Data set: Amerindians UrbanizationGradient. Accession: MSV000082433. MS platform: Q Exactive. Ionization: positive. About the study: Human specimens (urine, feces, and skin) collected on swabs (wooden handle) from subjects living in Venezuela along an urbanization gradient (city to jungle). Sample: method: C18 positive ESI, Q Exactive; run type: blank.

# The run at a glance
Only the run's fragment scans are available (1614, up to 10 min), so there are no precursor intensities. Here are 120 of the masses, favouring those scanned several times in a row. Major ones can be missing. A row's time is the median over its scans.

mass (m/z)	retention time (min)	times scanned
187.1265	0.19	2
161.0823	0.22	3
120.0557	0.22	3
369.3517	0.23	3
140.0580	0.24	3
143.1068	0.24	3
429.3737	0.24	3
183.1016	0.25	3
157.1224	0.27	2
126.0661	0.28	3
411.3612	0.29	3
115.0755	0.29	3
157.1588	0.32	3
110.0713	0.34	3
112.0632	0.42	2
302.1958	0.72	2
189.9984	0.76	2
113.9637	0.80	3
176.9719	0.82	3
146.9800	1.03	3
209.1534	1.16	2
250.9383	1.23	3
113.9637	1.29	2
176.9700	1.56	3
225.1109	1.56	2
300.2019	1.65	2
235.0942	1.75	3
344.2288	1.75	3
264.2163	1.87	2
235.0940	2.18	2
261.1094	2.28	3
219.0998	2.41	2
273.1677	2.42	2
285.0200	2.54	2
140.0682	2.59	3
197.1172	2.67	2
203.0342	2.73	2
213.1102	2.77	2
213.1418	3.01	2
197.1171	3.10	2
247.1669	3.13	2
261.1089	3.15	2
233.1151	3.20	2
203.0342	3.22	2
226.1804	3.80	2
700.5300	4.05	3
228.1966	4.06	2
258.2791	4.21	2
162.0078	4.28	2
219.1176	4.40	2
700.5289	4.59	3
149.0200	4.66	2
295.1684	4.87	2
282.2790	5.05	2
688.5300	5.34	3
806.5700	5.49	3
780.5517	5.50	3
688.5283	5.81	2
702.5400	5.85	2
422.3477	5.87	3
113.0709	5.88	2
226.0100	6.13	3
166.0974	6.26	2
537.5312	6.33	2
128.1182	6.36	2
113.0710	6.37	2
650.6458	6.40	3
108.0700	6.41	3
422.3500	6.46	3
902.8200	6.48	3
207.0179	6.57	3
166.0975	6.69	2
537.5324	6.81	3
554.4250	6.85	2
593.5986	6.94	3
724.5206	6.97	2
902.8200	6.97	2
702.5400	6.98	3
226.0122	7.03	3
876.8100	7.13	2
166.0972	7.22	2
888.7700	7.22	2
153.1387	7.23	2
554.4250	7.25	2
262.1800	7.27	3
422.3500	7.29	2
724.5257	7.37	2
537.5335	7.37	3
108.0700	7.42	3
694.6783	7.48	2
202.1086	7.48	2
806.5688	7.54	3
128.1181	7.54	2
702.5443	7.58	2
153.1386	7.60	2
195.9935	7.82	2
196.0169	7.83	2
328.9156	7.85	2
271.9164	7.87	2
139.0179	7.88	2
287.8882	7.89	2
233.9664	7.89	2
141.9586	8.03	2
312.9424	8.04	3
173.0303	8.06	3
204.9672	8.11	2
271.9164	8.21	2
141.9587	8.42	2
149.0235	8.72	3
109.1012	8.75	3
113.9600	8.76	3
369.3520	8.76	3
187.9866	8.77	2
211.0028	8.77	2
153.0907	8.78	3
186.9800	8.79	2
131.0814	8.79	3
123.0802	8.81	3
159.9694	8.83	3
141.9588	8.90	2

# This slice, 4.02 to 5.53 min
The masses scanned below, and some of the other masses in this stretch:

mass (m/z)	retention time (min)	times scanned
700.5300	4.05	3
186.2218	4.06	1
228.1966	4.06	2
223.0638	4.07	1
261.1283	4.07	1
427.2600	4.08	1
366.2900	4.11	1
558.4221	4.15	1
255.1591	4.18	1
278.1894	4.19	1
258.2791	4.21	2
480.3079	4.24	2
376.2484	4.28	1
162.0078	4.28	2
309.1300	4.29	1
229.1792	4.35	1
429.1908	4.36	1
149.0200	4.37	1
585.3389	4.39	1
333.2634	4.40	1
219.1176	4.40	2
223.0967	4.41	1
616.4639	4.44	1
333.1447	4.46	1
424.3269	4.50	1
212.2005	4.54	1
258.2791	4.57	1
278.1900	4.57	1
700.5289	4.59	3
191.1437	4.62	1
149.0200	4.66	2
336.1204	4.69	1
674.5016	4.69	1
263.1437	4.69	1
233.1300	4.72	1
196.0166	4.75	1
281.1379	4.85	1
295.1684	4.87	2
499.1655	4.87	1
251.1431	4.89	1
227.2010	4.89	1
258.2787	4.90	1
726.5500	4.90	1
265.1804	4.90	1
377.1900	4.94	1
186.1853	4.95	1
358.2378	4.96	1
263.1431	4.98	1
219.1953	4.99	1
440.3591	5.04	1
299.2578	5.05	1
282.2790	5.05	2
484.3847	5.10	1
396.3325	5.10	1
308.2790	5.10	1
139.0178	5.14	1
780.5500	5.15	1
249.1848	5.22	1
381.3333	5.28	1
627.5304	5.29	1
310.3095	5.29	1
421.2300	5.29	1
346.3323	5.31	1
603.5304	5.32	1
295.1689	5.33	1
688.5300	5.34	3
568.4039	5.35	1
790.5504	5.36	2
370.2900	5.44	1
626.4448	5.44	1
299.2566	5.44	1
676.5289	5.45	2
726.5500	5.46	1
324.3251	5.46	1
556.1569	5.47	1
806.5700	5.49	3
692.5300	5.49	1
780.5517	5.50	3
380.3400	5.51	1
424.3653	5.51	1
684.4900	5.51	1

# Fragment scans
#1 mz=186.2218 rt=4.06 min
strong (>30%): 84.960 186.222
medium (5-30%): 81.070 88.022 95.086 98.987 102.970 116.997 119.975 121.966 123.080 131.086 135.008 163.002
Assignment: Ion formula probably C12H28N+. This spectrum alone may not be enough to confirm it. Much of the strong signal is not assigned to this ion.

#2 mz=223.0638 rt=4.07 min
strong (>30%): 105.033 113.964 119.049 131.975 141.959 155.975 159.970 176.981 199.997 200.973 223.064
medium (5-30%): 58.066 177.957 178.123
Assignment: Reads as inorganic or metal-containing ion. A better scan would help confirm this. (p = 0.78)

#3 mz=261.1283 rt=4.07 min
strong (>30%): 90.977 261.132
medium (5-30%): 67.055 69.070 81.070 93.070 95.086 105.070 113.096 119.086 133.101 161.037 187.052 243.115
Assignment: Small ions: 95.086 C7H11+, 93.070 C7H9+, 81.070 C6H9+, 69.070 C5H9+, 67.055 C5H7+.

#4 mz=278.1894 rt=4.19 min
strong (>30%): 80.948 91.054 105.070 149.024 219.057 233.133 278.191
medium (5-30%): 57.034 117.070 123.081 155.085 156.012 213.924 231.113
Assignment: Composition C20H24N+; not identified further.

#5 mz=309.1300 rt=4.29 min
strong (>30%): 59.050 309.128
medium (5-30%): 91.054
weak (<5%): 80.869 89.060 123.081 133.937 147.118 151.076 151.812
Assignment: Small ions: 151.076 C9H11O2+, 123.081 C8H11O+, 91.054 C7H7+, 89.060 C4H9O2+, 59.050 C3H7O+. Possible markers: 91.054 (benzyl or tropylium). Candidate ion formulas, none certain: C11H21N2O8+ 0.18.

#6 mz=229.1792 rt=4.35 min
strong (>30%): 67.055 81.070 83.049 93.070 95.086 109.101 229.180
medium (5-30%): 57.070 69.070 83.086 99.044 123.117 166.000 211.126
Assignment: Likely formula C13H24O3 ([M+H]+, ion C13H25O3+). (p = 0.89).
Assigned peaks:
57.070: C4H9+
67.055: C5H7+
69.070: C5H9+
81.070: C6H9+
83.049: C5H7O+
83.086: C6H11+
93.070: C7H9+
95.086: C7H11+
99.044: C5H7O2+
109.101: C8H13+
123.117: C9H15+
229.180: precursor

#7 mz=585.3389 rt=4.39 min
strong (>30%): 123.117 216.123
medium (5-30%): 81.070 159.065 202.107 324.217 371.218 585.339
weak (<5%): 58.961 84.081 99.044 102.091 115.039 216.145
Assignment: Ion formula probably C29H49N2O10+. (p = 0.58).
Assigned peaks:
81.070: C6H9+
84.081: C5H10N+
123.117: C9H15+
159.065: C7H11O4+
202.107: C9H16NO4+
216.123: C10H18NO4+
324.217: C18H30NO4+
371.218: C18H31N2O6+
585.339: precursor

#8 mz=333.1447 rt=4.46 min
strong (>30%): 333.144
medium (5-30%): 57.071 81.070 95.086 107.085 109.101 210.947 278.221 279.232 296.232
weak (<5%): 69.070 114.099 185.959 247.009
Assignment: Small ions: 109.101 C8H13+, 107.085 C8H11+, 95.086 C7H11+, 81.070 C6H9+, 69.070 C5H9+, 57.071 C4H9+.

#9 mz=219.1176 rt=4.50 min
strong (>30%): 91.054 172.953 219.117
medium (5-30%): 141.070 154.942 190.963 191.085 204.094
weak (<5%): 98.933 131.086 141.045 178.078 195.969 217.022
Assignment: Ion formula probably C17H15+. This ion alone may not settle the call. (p = 0.66).
Assigned peaks:
91.054: C7H7+
131.086: C10H11+ loss of C7H4
141.070: C11H9+ loss of C6H6
191.085: C15H11+ loss of C2H4
204.094: C16H12+•
219.117: precursor

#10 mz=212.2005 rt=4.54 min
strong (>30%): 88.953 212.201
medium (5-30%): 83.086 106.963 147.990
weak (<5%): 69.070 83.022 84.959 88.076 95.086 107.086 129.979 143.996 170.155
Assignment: Likely formula C13H25NO ([M+H]+, ion C13H26NO+).

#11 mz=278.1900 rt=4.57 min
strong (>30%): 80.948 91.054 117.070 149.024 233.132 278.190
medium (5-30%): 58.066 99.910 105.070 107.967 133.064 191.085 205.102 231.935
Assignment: Composition C20H24N+; not identified further. (p = 1.00). Class: Dibenzocycloheptenes.
Assigned peaks:
58.066: C3H8N+
91.054: C7H7+
105.070: C8H9+
117.070: C9H9+
191.085: C15H11+ loss of C5H13N
205.102: C16H13+ loss of C4H11N
233.132: C18H17+ loss of C2H7N
278.190: precursor

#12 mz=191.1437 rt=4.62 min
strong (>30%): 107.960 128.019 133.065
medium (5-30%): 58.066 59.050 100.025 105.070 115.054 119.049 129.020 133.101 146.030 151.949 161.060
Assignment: Composition C13H19O+; not identified further. A better scan would help confirm this. Much of the strong signal is not assigned to this ion.

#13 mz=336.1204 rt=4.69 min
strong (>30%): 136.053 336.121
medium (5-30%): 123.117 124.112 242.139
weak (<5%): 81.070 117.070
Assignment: Likely Coumarin 314, CCOC(=O)c1cc2cc3c4c(c2oc1=O)CCCN4CCC3 (C18H19NO4, [M+Na]+). This ion alone may not settle the call. (p = 0.79).
Assigned peaks:
123.117: C9H15+
124.112: C8H14N+
136.053: C8H8O2+•
336.121: precursor

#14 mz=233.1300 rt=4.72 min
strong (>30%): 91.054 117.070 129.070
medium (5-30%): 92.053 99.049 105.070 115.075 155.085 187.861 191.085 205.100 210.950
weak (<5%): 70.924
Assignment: Small ions: 155.085 C12H11+, 129.070 C10H9+, 117.070 C9H9+, 105.070 C8H9+, 91.054 C7H7+. Possible markers: 91.054 (benzyl or tropylium). Candidate ion formulas, none certain: C11H22O3P+ 0.18.

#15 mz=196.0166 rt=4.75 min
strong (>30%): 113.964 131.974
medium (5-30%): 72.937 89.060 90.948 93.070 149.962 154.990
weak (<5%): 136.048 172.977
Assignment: Reads as inorganic or metal-containing ion. (p = 0.80)

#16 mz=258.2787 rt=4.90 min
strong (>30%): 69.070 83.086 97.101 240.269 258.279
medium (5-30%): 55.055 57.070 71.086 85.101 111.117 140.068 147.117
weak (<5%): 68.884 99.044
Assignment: Likely formula C16H35NO ([M+H]+, ion C16H36NO+). (p = 0.96).
Assigned peaks:
55.055: C4H7+
57.070: C4H9+
69.070: C5H9+
71.086: C5H11+
83.086: C6H11+
85.101: C6H13+
97.101: C7H13+
111.117: C8H15+
240.269: C16H34N+ loss of H2O
258.279: precursor
Candidates for C16H35NO [M+H]+, with the chance of each:
1-aminohexadecan-2-ol, CCCCCCCCCCCCCCC(O)CN 0.22
CCCCCCCCCCCCC(O)CCCN (in silico) 0.03
none of these 0.75

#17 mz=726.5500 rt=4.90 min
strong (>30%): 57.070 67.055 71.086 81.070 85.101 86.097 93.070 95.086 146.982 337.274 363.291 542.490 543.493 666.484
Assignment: Small ions: 95.086 C7H11+, 93.070 C7H9+, 86.097 C5H12N+, 85.101 C6H13+, 81.070 C6H9+, 71.086 C5H11+, 67.055 C5H7+, 57.070 C4H9+. Possible markers: 86.097 (leucine or isoleucine immonium).

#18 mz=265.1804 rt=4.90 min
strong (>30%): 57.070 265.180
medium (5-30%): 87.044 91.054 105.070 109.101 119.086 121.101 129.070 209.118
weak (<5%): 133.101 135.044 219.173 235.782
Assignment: Composition C16H25O3+; not identified further. (p = 1.00).
Assigned peaks:
57.070: C4H9+
87.044: C4H7O2+
91.054: C7H7+
105.070: C8H9+
109.101: C8H13+
119.086: C9H11+
121.101: C9H13+
129.070: C10H9+
133.101: C10H13+
135.044: C8H7O2+
209.118: C12H17O3+ loss of C4H8
265.180: precursor

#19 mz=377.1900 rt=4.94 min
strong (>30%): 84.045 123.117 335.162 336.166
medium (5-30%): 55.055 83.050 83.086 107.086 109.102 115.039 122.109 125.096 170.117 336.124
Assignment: Small ions: 125.096 C8H13O+, 123.117 C9H15+, 115.039 C5H7O3+, 109.102 C8H13+, 107.086 C8H11+, 84.045 C4H6NO+, 83.086 C6H11+, 83.050 C5H7O+, 55.055 C4H7+. Possible markers: 84.045 (glutamate or glutamine fragment).

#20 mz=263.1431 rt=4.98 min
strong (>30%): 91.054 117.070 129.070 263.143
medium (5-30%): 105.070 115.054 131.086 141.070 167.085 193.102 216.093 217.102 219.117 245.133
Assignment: Composition C19H19O+; not identified further. (p = 1.00).
Assigned peaks:
91.054: C7H7+
105.070: C8H9+
115.054: C9H7+
117.070: C9H9+
129.070: C10H9+
131.086: C10H11+
141.070: C11H9+
167.085: C13H11+ loss of C6H8O
193.102: C15H13+ loss of C4H6O
216.093: C17H12+•
217.102: C17H13+ loss of C2H6O
219.117: C17H15+ loss of C2H4O
245.133: C19H17+ loss of H2O
263.143: precursor

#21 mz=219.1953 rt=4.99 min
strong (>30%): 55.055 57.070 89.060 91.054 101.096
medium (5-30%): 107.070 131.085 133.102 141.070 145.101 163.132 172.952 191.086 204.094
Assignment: Likely formula C12H26O3 ([M+H]+, ion C12H27O3+). (p = 0.98). Class: Organooxygen compounds.
Assigned peaks:
55.055: C4H7+
57.070: C4H9+
101.096: C6H13O+
107.070: C4H11O3+
163.132: C8H19O3+ loss of C4H8
Candidates for C12H26O3 [M+H]+, with the chance of each:
1-[2-(2-butoxyethoxy)ethoxy]butane, CCCCOCCOCCOCCCC 0.38
none of these 0.62

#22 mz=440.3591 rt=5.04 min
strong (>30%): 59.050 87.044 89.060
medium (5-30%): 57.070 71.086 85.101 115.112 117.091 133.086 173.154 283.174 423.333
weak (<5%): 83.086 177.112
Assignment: Likely formula C22H46O7 ([M+NH4]+, ion C22H50NO7+). (p = 0.98). Class: Organooxygen compounds.
Assigned peaks:
57.070: C4H9+
59.050: C3H7O+
71.086: C5H11+
85.101: C6H13+
87.044: C4H7O2+
89.060: C4H9O2+
115.112: C7H15O+
117.091: C6H13O2+
133.086: C6H13O3+
173.154: C10H21O2+
283.174: C12H27O7+
423.333: C22H47O7+ loss of NH3
Candidates for C22H46O7 [M+NH4]+, with the chance of each:
CCCCCCCCCCOCCOCCOCCOCCOCCOCCO 0.44
CC(C)CCCCCCCOCCOCCOCCOCCOCCOCCO 0.07
none of these 0.49

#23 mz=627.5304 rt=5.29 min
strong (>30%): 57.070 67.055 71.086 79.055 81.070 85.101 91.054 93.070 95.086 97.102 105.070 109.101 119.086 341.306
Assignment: Candidate ion formulas, none certain: C36H71N2O6+ 0.72. Under C36H71N2O6+: assigned product ions: 341.306 C21H41O3+, 119.086 C9H11+, 109.101 C8H13+, 105.070 C8H9+, 97.102 C7H13+, 95.086 C7H11+, 93.070 C7H9+, 91.054 C7H7+, 85.101 C6H13+, 81.070 C6H9+, 79.055 C6H7+, 71.086 C5H11+, 67.055 C5H7+, 57.070 C4H9+.

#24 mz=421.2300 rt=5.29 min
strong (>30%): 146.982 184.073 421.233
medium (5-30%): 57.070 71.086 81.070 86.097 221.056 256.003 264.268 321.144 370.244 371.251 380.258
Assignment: Small ions: 86.097 C5H12N+, 81.070 C6H9+, 71.086 C5H11+, 57.070 C4H9+.

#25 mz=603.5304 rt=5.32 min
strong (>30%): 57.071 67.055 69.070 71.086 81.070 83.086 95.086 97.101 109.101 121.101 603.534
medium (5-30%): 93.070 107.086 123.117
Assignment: Small ions: 123.117 C9H15+, 121.101 C9H13+, 109.101 C8H13+, 107.086 C8H11+, 97.101 C7H13+, 95.086 C7H11+, 93.070 C7H9+, 83.086 C6H11+, 81.070 C6H9+, 71.086 C5H11+, 69.070 C5H9+, 67.055 C5H7+, 57.071 C4H9+.

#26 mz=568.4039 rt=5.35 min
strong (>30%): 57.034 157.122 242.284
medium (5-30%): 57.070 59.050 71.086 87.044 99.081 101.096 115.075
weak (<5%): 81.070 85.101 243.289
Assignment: Small ions: 157.122 C9H17O2+, 101.096 C6H13O+, 99.081 C6H11O+, 87.044 C4H7O2+, 71.086 C5H11+, 59.050 C3H7O+, 57.070 C4H9+, 57.034 C3H5O+. Candidate ion formulas, none certain: C32H58NO5S+ 0.19; C28H58NO10+ 0.11.

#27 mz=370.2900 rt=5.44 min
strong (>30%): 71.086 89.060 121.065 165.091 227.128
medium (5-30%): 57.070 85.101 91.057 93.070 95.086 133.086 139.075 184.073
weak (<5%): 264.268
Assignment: Small ions: 133.086 C6H13O3+, 121.065 C8H9O+, 95.086 C7H11+, 93.070 C7H9+, 89.060 C4H9O2+, 85.101 C6H13+, 71.086 C5H11+, 57.070 C4H9+. Possible markers: 133.086 (polyethylene glycol unit), 89.060 (polyethylene glycol unit).

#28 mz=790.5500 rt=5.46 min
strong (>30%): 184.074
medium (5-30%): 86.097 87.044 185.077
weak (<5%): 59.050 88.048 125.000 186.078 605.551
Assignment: Small ions: 87.044 C4H7O2+, 86.097 C5H12N+.

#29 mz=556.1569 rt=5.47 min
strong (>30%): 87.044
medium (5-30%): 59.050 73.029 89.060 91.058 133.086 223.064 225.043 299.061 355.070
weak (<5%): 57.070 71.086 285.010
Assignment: Reads as siloxane background ion. (p = 0.95)

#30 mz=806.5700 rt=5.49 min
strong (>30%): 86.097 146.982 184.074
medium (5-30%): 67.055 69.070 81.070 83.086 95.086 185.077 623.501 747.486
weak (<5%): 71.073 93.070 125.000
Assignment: Ion formula probably C44H82NNaO8P+. (p = 0.88). Class: Glycerophospholipids.
Assigned peaks:
67.055: C5H7+
69.070: C5H9+
81.070: C6H9+
83.086: C6H11+
86.097: C5H12N+
93.070: C7H9+
95.086: C7H11+
146.982: C2H5NaO4P+

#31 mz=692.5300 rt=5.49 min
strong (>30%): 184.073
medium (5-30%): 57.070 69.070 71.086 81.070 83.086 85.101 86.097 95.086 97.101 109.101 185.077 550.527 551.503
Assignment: Small ions: 109.101 C8H13+, 97.101 C7H13+, 95.086 C7H11+, 86.097 C5H12N+, 85.101 C6H13+, 83.086 C6H11+, 81.070 C6H9+, 71.086 C5H11+, 69.070 C5H9+, 57.070 C4H9+.

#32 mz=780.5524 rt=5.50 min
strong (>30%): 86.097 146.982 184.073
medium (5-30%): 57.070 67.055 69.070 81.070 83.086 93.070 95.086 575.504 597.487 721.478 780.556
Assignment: Likely formula C42H80NO8P ([M+Na]+, ion C42H80NNaO8P+). (p = 0.81). Class: Glycerophospholipids.
Assigned peaks:
57.070: C4H9+
67.055: C5H7+
69.070: C5H9+
81.070: C6H9+
83.086: C6H11+
86.097: C5H12N+
93.070: C7H9+
95.086: C7H11+
146.982: C2H5NaO4P+
721.478: C39H71NaO8P+ loss of C3H9N
780.556: precursor

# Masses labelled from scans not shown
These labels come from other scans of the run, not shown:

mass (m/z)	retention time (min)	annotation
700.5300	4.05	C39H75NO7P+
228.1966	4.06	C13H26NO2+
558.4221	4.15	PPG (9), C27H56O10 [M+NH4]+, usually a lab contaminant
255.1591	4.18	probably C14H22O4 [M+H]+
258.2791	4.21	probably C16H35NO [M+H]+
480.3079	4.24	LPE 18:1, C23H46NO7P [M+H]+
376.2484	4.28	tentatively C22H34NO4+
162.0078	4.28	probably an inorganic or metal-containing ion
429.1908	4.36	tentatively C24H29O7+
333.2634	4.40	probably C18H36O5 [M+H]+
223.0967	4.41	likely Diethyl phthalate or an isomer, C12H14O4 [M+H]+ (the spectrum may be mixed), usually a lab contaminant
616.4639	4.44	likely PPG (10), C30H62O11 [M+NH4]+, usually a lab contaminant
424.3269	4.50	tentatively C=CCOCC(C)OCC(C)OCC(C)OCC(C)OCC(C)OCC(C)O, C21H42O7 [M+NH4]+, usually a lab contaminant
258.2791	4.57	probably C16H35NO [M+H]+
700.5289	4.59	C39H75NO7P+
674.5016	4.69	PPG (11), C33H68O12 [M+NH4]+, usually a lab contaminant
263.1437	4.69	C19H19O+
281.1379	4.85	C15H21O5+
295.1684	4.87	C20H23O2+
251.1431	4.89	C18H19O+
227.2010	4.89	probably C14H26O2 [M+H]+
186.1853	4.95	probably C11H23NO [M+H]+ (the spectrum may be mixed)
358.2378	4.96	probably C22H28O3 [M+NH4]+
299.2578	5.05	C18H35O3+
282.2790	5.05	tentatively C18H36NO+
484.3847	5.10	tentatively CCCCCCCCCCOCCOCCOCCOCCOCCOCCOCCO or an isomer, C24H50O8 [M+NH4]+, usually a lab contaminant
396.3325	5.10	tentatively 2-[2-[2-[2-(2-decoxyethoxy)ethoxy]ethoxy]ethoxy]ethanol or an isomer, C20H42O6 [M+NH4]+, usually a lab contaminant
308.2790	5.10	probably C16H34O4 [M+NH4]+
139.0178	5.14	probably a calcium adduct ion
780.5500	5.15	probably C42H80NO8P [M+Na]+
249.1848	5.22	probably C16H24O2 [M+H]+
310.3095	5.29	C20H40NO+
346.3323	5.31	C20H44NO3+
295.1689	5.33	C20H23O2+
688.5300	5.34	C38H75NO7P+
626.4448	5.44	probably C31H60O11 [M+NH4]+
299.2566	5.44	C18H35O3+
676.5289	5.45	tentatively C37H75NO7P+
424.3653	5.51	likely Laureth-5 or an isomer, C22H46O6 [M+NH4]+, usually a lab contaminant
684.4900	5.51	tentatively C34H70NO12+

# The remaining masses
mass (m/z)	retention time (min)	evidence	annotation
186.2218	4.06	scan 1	tentatively C12H28N+ (the spectrum may be mixed)
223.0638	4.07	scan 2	probably an inorganic or metal-containing ion
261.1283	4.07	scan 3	unassigned
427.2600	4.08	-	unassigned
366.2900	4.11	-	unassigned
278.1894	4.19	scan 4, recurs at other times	probably C20H24N+ (perhaps background, or a peak's tail)
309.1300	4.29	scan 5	unassigned
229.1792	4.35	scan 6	probably C13H24O3 [M+H]+
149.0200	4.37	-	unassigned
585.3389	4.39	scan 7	tentatively C29H49N2O10+
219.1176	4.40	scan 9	tentatively C17H15+
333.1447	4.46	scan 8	unassigned
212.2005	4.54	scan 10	probably C13H25NO [M+H]+
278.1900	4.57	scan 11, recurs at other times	C20H24N+ (perhaps background, or a peak's tail)
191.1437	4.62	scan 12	probably C13H19O+ (the spectrum may be mixed)
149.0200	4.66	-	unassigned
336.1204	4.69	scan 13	likely Coumarin 314, C18H19NO4 [M+Na]+, usually a lab contaminant
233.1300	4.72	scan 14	unassigned
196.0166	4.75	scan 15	probably an inorganic or metal-containing ion
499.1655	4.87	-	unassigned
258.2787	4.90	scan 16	probably C16H35NO [M+H]+
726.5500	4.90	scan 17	unassigned
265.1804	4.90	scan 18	C16H25O3+
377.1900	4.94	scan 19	unassigned
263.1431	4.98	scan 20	C19H19O+
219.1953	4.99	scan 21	probably C12H26O3 [M+H]+
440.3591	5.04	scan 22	probably C22H46O7 [M+NH4]+
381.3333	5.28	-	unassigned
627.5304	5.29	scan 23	unassigned
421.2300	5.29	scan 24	unassigned
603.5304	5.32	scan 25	unassigned
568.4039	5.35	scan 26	unassigned
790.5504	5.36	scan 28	unassigned
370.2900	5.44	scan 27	unassigned
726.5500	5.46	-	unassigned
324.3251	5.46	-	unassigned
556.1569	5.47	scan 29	probably a siloxane background ion
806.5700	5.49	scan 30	tentatively C44H82NNaO8P+
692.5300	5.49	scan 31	unassigned
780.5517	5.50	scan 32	probably C42H80NO8P [M+Na]+
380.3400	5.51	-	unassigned